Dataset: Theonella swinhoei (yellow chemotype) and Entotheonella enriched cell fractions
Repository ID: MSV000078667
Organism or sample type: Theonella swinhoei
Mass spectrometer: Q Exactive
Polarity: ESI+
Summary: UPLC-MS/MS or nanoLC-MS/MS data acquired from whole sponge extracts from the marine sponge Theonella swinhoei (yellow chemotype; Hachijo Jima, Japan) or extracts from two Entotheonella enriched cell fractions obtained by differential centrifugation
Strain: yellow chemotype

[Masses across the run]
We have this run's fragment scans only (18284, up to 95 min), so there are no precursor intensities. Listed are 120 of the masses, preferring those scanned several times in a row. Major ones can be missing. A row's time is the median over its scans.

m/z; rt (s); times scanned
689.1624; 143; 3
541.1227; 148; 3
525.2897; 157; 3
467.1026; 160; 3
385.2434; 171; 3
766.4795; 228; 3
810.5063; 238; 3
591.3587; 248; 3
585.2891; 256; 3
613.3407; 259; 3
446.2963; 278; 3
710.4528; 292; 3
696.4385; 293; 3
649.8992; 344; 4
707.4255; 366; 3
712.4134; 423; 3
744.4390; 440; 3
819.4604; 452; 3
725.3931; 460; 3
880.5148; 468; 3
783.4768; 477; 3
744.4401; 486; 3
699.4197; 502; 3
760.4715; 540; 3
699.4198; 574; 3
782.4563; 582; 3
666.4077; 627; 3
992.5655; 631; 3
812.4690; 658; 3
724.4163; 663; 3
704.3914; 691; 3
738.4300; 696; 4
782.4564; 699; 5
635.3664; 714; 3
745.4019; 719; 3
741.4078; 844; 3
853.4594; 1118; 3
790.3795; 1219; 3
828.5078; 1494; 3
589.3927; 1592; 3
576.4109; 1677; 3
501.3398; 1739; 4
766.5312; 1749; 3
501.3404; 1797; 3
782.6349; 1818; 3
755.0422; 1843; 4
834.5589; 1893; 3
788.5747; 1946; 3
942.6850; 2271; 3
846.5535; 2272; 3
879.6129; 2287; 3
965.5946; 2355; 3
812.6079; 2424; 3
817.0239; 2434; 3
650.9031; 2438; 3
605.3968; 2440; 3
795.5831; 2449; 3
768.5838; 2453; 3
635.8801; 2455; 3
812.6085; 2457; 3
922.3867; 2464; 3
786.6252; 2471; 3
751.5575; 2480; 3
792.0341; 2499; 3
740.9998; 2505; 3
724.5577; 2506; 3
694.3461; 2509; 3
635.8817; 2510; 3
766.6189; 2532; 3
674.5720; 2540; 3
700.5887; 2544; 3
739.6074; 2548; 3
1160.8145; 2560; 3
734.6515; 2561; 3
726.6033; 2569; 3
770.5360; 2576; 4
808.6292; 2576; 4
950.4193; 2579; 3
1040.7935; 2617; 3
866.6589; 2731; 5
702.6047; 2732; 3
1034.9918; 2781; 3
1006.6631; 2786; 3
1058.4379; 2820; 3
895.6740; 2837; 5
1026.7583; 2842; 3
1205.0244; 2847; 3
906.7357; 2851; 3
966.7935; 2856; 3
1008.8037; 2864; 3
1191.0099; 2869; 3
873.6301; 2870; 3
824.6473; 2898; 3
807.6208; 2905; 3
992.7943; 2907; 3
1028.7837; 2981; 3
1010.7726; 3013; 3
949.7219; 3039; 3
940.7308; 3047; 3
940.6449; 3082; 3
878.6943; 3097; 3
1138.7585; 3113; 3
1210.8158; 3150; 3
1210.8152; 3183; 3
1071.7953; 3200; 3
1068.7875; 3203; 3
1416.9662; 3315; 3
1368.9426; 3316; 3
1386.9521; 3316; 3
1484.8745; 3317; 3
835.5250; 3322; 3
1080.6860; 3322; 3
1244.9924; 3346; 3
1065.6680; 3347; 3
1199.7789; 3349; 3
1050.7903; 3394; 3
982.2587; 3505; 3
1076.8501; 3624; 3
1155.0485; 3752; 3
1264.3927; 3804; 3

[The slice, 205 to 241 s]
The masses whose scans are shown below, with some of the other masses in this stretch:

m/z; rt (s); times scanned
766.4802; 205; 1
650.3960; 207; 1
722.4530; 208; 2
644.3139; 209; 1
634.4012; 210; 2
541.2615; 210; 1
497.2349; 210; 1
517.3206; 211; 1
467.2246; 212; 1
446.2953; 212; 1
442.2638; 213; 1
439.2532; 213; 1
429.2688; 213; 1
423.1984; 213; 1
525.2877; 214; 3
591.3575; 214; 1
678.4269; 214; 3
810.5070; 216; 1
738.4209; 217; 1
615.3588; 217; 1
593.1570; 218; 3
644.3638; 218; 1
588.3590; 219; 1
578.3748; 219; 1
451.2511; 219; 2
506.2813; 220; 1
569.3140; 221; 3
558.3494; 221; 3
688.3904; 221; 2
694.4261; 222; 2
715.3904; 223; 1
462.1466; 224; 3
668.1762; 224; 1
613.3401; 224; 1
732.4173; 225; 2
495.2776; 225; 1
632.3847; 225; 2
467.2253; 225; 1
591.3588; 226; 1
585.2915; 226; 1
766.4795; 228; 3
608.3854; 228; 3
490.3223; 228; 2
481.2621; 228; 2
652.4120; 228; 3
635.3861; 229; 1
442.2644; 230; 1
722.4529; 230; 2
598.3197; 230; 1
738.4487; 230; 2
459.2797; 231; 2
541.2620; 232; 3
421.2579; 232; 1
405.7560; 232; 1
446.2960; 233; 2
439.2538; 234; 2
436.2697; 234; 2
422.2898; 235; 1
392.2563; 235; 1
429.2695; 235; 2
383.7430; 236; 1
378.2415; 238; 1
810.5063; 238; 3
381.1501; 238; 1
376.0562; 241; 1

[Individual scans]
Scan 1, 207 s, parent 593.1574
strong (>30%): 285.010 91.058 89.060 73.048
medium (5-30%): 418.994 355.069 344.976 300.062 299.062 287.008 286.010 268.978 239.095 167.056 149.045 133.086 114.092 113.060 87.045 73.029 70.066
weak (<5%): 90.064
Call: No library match. No confident formula. By mass alone: 89.060 C4H9O2+, 87.045 C4H7O2+, 73.029 C3H5O2+, 70.066 C4H8N+. Often a marker: 89.060 (polyethylene glycol unit); isomers are possible.

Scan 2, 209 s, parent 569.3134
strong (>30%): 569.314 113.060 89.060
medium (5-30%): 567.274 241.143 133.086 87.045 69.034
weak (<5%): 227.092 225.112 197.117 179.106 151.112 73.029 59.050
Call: [M+Na]+ of C24H50O13, probably dodecaethylene glycol, OCCOCCOCCOCCOCCOCCOCCOCCOCCOCCOCCOCCO. (p = 0.90). Class: Organooxygen compounds. This ion alone may not settle the call.
Fragment ions:
69.034 C4H5O+
87.045 C4H7O2+
89.060 C4H9O2+ from *CCOCCO
113.060 C6H9O2+
569.314 C24H50NaO13+ (precursor)

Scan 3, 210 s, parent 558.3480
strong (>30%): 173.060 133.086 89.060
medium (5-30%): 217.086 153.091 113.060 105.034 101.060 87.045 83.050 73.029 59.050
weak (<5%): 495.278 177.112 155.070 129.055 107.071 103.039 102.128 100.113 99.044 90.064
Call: Ion formula probably C25H52NO12+. This ion alone may not settle the call. (p = 0.67).
Fragment ions:
59.050 C3H7O+
73.029 C3H5O2+
83.050 C5H7O+
87.045 C4H7O2+
89.060 C4H9O2+
99.044 C5H7O2+
101.060 C5H9O2+
102.128 C6H16N+
103.039 C4H7O3+
105.034 C7H5O+
107.071 C4H11O3+
113.060 C6H9O2+
153.091 C9H13O2+
155.070 C8H11O3+
177.112 C8H17O4+
217.086 C13H13O3+
495.278 C23H43O11+

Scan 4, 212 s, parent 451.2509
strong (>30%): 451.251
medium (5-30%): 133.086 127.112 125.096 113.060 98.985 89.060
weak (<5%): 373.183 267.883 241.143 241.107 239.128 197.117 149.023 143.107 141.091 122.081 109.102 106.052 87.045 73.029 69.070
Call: Likely formula C19H40O10 ([M+Na]+, ion C19H40NaO10+). (p = 0.89). Class: Organooxygen compounds. This ion alone may not settle the call.
Fragment ions:
69.070 C5H9+
73.029 C3H5O2+
87.045 C4H7O2+
89.060 C4H9O2+
109.102 C8H13+
113.060 C6H9O2+
125.096 C8H13O+
127.112 C8H15O+
141.091 C8H13O2+
143.107 C8H15O2+
451.251 C19H40NaO10+ (precursor)

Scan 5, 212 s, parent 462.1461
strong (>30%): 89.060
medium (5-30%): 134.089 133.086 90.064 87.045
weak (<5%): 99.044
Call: Likely siloxane background ion. A better scan would help confirm this. (p = 0.93)

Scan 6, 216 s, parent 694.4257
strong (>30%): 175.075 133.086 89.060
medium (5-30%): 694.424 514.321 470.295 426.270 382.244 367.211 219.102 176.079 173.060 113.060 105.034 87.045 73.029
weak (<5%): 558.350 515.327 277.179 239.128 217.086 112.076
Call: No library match. No confident formula. By mass alone: 89.060 C4H9O2+, 87.045 C4H7O2+, 73.029 C3H5O2+. Often a marker: 89.060 (polyethylene glycol unit); isomers are possible.

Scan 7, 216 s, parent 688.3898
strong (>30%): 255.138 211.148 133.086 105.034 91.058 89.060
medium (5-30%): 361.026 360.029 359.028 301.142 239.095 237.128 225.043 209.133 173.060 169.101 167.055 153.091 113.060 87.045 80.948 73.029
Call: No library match. No confident formula. By mass alone: 89.060 C4H9O2+, 87.045 C4H7O2+, 73.029 C3H5O2+. Often a marker: 89.060 (polyethylene glycol unit); isomers are possible.

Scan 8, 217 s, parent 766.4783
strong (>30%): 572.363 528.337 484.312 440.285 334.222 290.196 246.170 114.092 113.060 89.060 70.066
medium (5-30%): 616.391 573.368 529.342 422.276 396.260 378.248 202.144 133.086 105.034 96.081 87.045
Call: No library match. No confident formula. By mass alone: 89.060 C4H9O2+, 87.045 C4H7O2+, 70.066 C4H8N+. Often a marker: 89.060 (polyethylene glycol unit), 70.066 (proline immonium); isomers are possible.

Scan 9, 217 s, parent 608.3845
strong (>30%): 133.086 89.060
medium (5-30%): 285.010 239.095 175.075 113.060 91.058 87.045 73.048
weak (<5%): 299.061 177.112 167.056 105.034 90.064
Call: HO-PEG13-OH, OCCOCCOCCOCCOCCOCCOCCOCCOCCOCCOCCOCCOCCO; C26H54O14, [M+NH4]+. No standard was run. (p = 0.94). Class: Organooxygen compounds.
Fragment ions:
87.045 C4H7O2+
89.060 C4H9O2+ from *CCOCCO
113.060 C6H9O2+
175.075 C11H11O2+
Possible structures for C26H54O14 [M+NH4]+ (probability):
HO-PEG13-OH, OCCOCCOCCOCCOCCOCCOCCOCCOCCOCCOCCOCCOCCO (94%)
other (6%)

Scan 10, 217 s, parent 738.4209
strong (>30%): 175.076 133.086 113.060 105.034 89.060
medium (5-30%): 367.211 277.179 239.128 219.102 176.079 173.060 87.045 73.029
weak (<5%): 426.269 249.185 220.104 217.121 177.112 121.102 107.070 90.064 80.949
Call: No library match. Formula candidates: C42H60NO10+, score 0.20. By mass alone: 89.060 C4H9O2+, 87.045 C4H7O2+, 73.029 C3H5O2+. Often a marker: 89.060 (polyethylene glycol unit); isomers are possible.

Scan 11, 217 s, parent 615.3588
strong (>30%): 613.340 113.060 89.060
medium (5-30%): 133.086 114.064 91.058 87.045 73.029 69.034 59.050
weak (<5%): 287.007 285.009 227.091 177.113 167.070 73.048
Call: Ion formula probably C28H55O14+. This ion alone may not settle the call. (p = 0.75).
Fragment ions:
59.050 C3H7O+
69.034 C4H5O+
73.029 C3H5O2+
87.045 C4H7O2+
89.060 C4H9O2+
113.060 C6H9O2+

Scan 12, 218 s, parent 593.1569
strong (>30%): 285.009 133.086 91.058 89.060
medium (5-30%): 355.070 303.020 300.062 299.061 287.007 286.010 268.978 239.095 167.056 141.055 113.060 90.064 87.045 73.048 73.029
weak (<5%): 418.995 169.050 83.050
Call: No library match. No confident formula. By mass alone: 89.060 C4H9O2+, 87.045 C4H7O2+, 73.029 C3H5O2+. Often a marker: 89.060 (polyethylene glycol unit); isomers are possible.

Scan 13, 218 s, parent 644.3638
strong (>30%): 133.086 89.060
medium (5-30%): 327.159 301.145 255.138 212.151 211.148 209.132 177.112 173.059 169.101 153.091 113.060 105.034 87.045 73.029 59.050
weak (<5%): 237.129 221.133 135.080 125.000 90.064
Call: Ion formula probably C28H50N7O10+. The call may need more than this one scan. (p = 0.68).
Fragment ions:
59.050 C3H7O+
73.029 C3H5O2+
87.045 C4H7O2+
89.060 C4H9O2+
105.034 C7H5O+
113.060 C6H9O2+
125.000 C4HN2O3+
153.091 C9H13O2+
169.101 C13H13+
209.132 C16H17+
211.148 C16H19+
237.129 C17H17O+

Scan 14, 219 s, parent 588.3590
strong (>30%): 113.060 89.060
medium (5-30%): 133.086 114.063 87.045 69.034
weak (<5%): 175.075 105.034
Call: Likely formula C26H50O13 ([M+NH4]+, ion C26H54NO13+). (p = 0.81).
Fragment ions:
69.034 C4H5O+
87.045 C4H7O2+
89.060 C4H9O2+
113.060 C6H9O2+
175.075 C11H11O2+
Possible structures for C26H50O13 [M+NH4]+ (probability):
C=C(C)C(=O)OCCOCCOCCOCCOCCOCCOCCOCCOCCOCCOCCO (60%)
other (40%)

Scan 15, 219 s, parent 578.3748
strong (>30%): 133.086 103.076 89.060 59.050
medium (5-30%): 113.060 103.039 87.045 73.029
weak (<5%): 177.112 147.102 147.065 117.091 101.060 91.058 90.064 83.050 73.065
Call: Likely formula C25H52O13 ([M+NH4]+, ion C25H56NO13+). (p = 0.98). Class: Organooxygen compounds.
Fragment ions:
59.050 C3H7O+
73.029 C3H5O2+
87.045 C4H7O2+
89.060 C4H9O2+
101.060 C5H9O2+
103.039 C4H7O3+
103.076 C5H11O2+
113.060 C6H9O2+
147.102 C7H15O3+
Possible structures for C25H52O13 [M+NH4]+ (probability):
COCCOCCOCCOCCOCCOCCOCCOCCOCCOCCOCCOCCO (37%)
other (63%)

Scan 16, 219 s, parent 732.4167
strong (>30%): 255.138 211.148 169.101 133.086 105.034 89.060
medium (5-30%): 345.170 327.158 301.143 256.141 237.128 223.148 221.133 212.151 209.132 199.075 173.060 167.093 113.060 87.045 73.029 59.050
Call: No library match. Formula candidates: C36H62NO14+, score 0.23. By mass alone: 89.060 C4H9O2+, 87.045 C4H7O2+, 73.029 C3H5O2+, 59.050 C3H7O+. Often a marker: 89.060 (polyethylene glycol unit); isomers are possible.

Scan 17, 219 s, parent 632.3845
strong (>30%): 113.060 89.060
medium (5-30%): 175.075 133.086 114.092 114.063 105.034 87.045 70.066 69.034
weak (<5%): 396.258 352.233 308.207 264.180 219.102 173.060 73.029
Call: Likely formula C28H54O14 ([M+NH4]+, ion C28H58NO14+). (p = 0.78).
Fragment ions:
69.034 C4H5O+
73.029 C3H5O2+
87.045 C4H7O2+
89.060 C4H9O2+
105.034 C7H5O+
113.060 C6H9O2+
175.075 C11H11O2+
264.180 C12H26NO5+
308.207 C14H30NO6+
352.233 C16H34NO7+
396.258 C18H38NO8+
Possible structures for C28H54O14 [M+NH4]+ (probability):
C=C(C)C(=O)OCCOCCOCCOCCOCCOCCOCCOCCOCCOCCOCCOCCO (58%)
other (42%)

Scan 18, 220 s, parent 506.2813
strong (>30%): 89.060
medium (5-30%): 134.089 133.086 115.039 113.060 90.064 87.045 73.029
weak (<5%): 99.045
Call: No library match. No confident formula. By mass alone: 89.060 C4H9O2+, 87.045 C4H7O2+, 73.029 C3H5O2+. Often a marker: 89.060 (polyethylene glycol unit); isomers are possible.

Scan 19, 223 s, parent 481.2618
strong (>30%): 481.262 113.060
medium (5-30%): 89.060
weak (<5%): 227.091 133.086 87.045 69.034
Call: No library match. Formula candidates: C22H41O11+, score 0.13; C29H37O6+, score 0.09; C20H42NaO11+, score 0.09. By mass alone: 89.060 C4H9O2+, 87.045 C4H7O2+. Often a marker: 89.060 (polyethylene glycol unit); isomers are possible.

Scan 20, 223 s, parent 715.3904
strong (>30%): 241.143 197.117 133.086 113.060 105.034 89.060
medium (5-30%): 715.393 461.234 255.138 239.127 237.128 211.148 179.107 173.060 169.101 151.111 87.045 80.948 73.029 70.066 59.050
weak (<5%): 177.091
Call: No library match. No confident formula. By mass alone: 89.060 C4H9O2+, 87.045 C4H7O2+, 73.029 C3H5O2+, 70.066 C4H8N+, 59.050 C3H7O+. Often a marker: 89.060 (polyethylene glycol unit); isomers are possible.

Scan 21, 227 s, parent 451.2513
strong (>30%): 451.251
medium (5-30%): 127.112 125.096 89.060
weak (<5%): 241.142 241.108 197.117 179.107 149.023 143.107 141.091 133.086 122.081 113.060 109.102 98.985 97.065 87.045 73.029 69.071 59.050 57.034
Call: Likely formula C19H40O10 ([M+Na]+, ion C19H40NaO10+). (p = 0.90). Class: Organooxygen compounds. This ion alone may not settle the call.
Fragment ions:
57.034 C3H5O+
59.050 C3H7O+
69.071 C5H9+
73.029 C3H5O2+
87.045 C4H7O2+
89.060 C4H9O2+
97.065 C6H9O+
109.102 C8H13+
113.060 C6H9O2+
125.096 C8H13O+
127.112 C8H15O+
143.107 C8H15O2+
451.251 C19H40NaO10+ (precursor)

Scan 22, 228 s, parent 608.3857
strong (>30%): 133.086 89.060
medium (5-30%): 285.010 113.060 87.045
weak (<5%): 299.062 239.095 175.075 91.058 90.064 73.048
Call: HO-PEG13-OH, OCCOCCOCCOCCOCCOCCOCCOCCOCCOCCOCCOCCOCCO; C26H54O14, [M+NH4]+. No standard was run. (p = 0.94).
Fragment ions:
87.045 C4H7O2+
89.060 C4H9O2+ from *CCOCCO
113.060 C6H9O2+
Possible structures for C26H54O14 [M+NH4]+ (probability):
HO-PEG13-OH, OCCOCCOCCOCCOCCOCCOCCOCCOCCOCCOCCOCCOCCO (94%)
other (6%)

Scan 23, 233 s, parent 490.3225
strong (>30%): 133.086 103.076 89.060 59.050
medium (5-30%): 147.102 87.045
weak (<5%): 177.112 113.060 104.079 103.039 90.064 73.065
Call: [M+NH4]+ of C21H44O11, probably COCCOCCOCCOCCOCCOCCOCCOCCOCCOCCO. (p = 0.72). Class: Organooxygen compounds.
Fragment ions:
59.050 C3H7O+
87.045 C4H7O2+
89.060 C4H9O2+
103.076 C5H11O2+ from *CCOCCOC
147.102 C7H15O3+ from *CCOCCOCCOC
Possible structures for C21H44O11 [M+NH4]+ (probability):
COCCOCCOCCOCCOCCOCCOCCOCCOCCOCCO (72%)
other (28%)

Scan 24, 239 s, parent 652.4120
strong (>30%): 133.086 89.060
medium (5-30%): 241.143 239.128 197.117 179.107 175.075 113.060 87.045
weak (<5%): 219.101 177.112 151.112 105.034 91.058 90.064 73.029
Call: Tentatively HO-PEG14-OH, OCCOCCOCCOCCOCCOCCOCCOCCOCCOCCOCCOCCOCCOCCO (C28H58O15, [M+NH4]+). (p = 0.62).
Fragment ions:
73.029 C3H5O2+
87.045 C4H7O2+
89.060 C4H9O2+
113.060 C6H9O2+
175.075 C11H11O2+
179.107 C11H15O2+
197.117 C11H17O3+
239.128 C13H19O4+
241.143 C13H21O4+
Possible structures for C28H58O15 [M+NH4]+ (probability):
HO-PEG14-OH, OCCOCCOCCOCCOCCOCCOCCOCCOCCOCCOCCOCCOCCOCCO (62%)
other (38%)

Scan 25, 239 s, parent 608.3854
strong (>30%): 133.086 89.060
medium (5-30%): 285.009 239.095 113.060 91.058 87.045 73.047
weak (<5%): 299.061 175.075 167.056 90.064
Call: HO-PEG13-OH, OCCOCCOCCOCCOCCOCCOCCOCCOCCOCCOCCOCCOCCO; C26H54O14, [M+NH4]+. No standard was run. (p = 0.94). Class: Organooxygen compounds.
Fragment ions:
87.045 C4H7O2+
89.060 C4H9O2+ from *CCOCCO
113.060 C6H9O2+
Possible structures for C26H54O14 [M+NH4]+ (probability):
HO-PEG13-OH, OCCOCCOCCOCCOCCOCCOCCOCCOCCOCCOCCOCCOCCO (94%)
other (6%)

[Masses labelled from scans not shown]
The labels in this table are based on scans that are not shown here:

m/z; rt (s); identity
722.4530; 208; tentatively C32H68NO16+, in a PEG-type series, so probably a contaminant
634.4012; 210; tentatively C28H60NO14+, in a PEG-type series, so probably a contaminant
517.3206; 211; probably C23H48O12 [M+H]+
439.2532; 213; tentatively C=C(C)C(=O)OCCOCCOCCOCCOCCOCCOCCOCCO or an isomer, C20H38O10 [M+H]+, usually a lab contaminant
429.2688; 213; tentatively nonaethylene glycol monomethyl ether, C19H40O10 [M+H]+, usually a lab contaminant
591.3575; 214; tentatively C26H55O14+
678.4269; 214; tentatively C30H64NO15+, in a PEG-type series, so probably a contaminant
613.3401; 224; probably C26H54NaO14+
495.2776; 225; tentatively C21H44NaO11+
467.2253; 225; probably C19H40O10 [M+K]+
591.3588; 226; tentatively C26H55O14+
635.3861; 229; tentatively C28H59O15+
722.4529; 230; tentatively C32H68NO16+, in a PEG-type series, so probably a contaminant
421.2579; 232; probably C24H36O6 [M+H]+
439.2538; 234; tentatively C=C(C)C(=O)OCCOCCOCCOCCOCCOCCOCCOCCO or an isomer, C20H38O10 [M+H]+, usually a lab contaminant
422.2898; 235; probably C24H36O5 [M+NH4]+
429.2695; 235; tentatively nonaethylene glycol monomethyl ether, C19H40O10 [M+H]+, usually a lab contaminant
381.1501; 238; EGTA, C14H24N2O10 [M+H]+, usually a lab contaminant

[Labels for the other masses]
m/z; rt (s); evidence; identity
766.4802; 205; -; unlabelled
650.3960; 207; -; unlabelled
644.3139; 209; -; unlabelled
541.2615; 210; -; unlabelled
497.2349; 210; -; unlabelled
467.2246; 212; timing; probably [M+K]+ of the molecule that gives 429.2688 (tentatively nonaethylene glycol monomethyl ether), usually a lab contaminant
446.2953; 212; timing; probably [M+NH4]+ of the molecule that gives 429.2688 (tentatively nonaethylene glycol monomethyl ether), usually a lab contaminant
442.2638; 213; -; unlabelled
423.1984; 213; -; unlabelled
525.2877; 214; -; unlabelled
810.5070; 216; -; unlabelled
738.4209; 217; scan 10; unlabelled
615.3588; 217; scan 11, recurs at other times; tentatively C28H55O14+ (perhaps background, or a peak's tail)
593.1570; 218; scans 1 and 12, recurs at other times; unlabelled (perhaps background, or a peak's tail)
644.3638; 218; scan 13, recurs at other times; tentatively C28H50N7O10+ (perhaps background, or a peak's tail)
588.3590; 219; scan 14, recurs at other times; probably C26H50O13 [M+NH4]+ (perhaps background, or a peak's tail)
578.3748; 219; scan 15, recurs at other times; probably C25H52O13 [M+NH4]+ (perhaps background, or a peak's tail)
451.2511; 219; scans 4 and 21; probably C19H40O10 [M+Na]+, in a PEG-type series, so probably a contaminant
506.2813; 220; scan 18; unlabelled
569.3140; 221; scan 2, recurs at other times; likely dodecaethylene glycol, C24H50O13 [M+Na]+, usually a lab contaminant (perhaps background, or a peak's tail)
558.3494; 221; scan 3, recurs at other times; tentatively C25H52NO12+ (perhaps background, or a peak's tail)
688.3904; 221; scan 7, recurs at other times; unlabelled (perhaps background, or a peak's tail)
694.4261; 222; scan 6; unlabelled
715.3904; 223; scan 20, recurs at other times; unlabelled (perhaps background, or a peak's tail)
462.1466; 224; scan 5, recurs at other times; probably a siloxane background ion (perhaps background, or a peak's tail)
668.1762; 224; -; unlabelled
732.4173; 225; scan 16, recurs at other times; unlabelled (perhaps background, or a peak's tail)
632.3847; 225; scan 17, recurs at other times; probably C28H54O14 [M+NH4]+ (perhaps background, or a peak's tail)
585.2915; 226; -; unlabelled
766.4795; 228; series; likely an ethoxylated polymer, in a series with steps of C2H4O
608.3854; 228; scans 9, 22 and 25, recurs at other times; HO-PEG13-OH, C26H54O14 [M+NH4]+, usually a lab contaminant (perhaps background, or a peak's tail)
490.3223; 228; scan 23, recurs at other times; likely COCCOCCOCCOCCOCCOCCOCCOCCOCCOCCO, C21H44O11 [M+NH4]+, usually a lab contaminant (perhaps background, or a peak's tail)
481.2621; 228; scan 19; unlabelled
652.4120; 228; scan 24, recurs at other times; tentatively HO-PEG14-OH, C28H58O15 [M+NH4]+, usually a lab contaminant (perhaps background, or a peak's tail)
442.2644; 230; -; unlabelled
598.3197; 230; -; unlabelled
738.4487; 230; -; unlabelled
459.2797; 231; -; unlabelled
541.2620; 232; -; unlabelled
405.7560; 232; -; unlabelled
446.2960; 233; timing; probably [M+NH4]+ of the molecule that gives 429.2695 (tentatively nonaethylene glycol monomethyl ether), usually a lab contaminant
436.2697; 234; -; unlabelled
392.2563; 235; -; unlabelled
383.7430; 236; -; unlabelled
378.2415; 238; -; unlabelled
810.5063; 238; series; likely an ethoxylated polymer, in a series with steps of C2H4O
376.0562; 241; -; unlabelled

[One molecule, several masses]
- At 213 s, 3 masses probably come from one molecule, tentatively nonaethylene glycol monomethyl ether (C19H40O10), usually a lab contaminant: 429.2688 [M+H]+, 446.2953 [M+NH4]+ and 467.2246 [M+K]+.
- At 235 s, 2 masses probably come from one molecule, tentatively nonaethylene glycol monomethyl ether (C19H40O10), usually a lab contaminant: 429.2695 [M+H]+ and 446.2960 [M+NH4]+.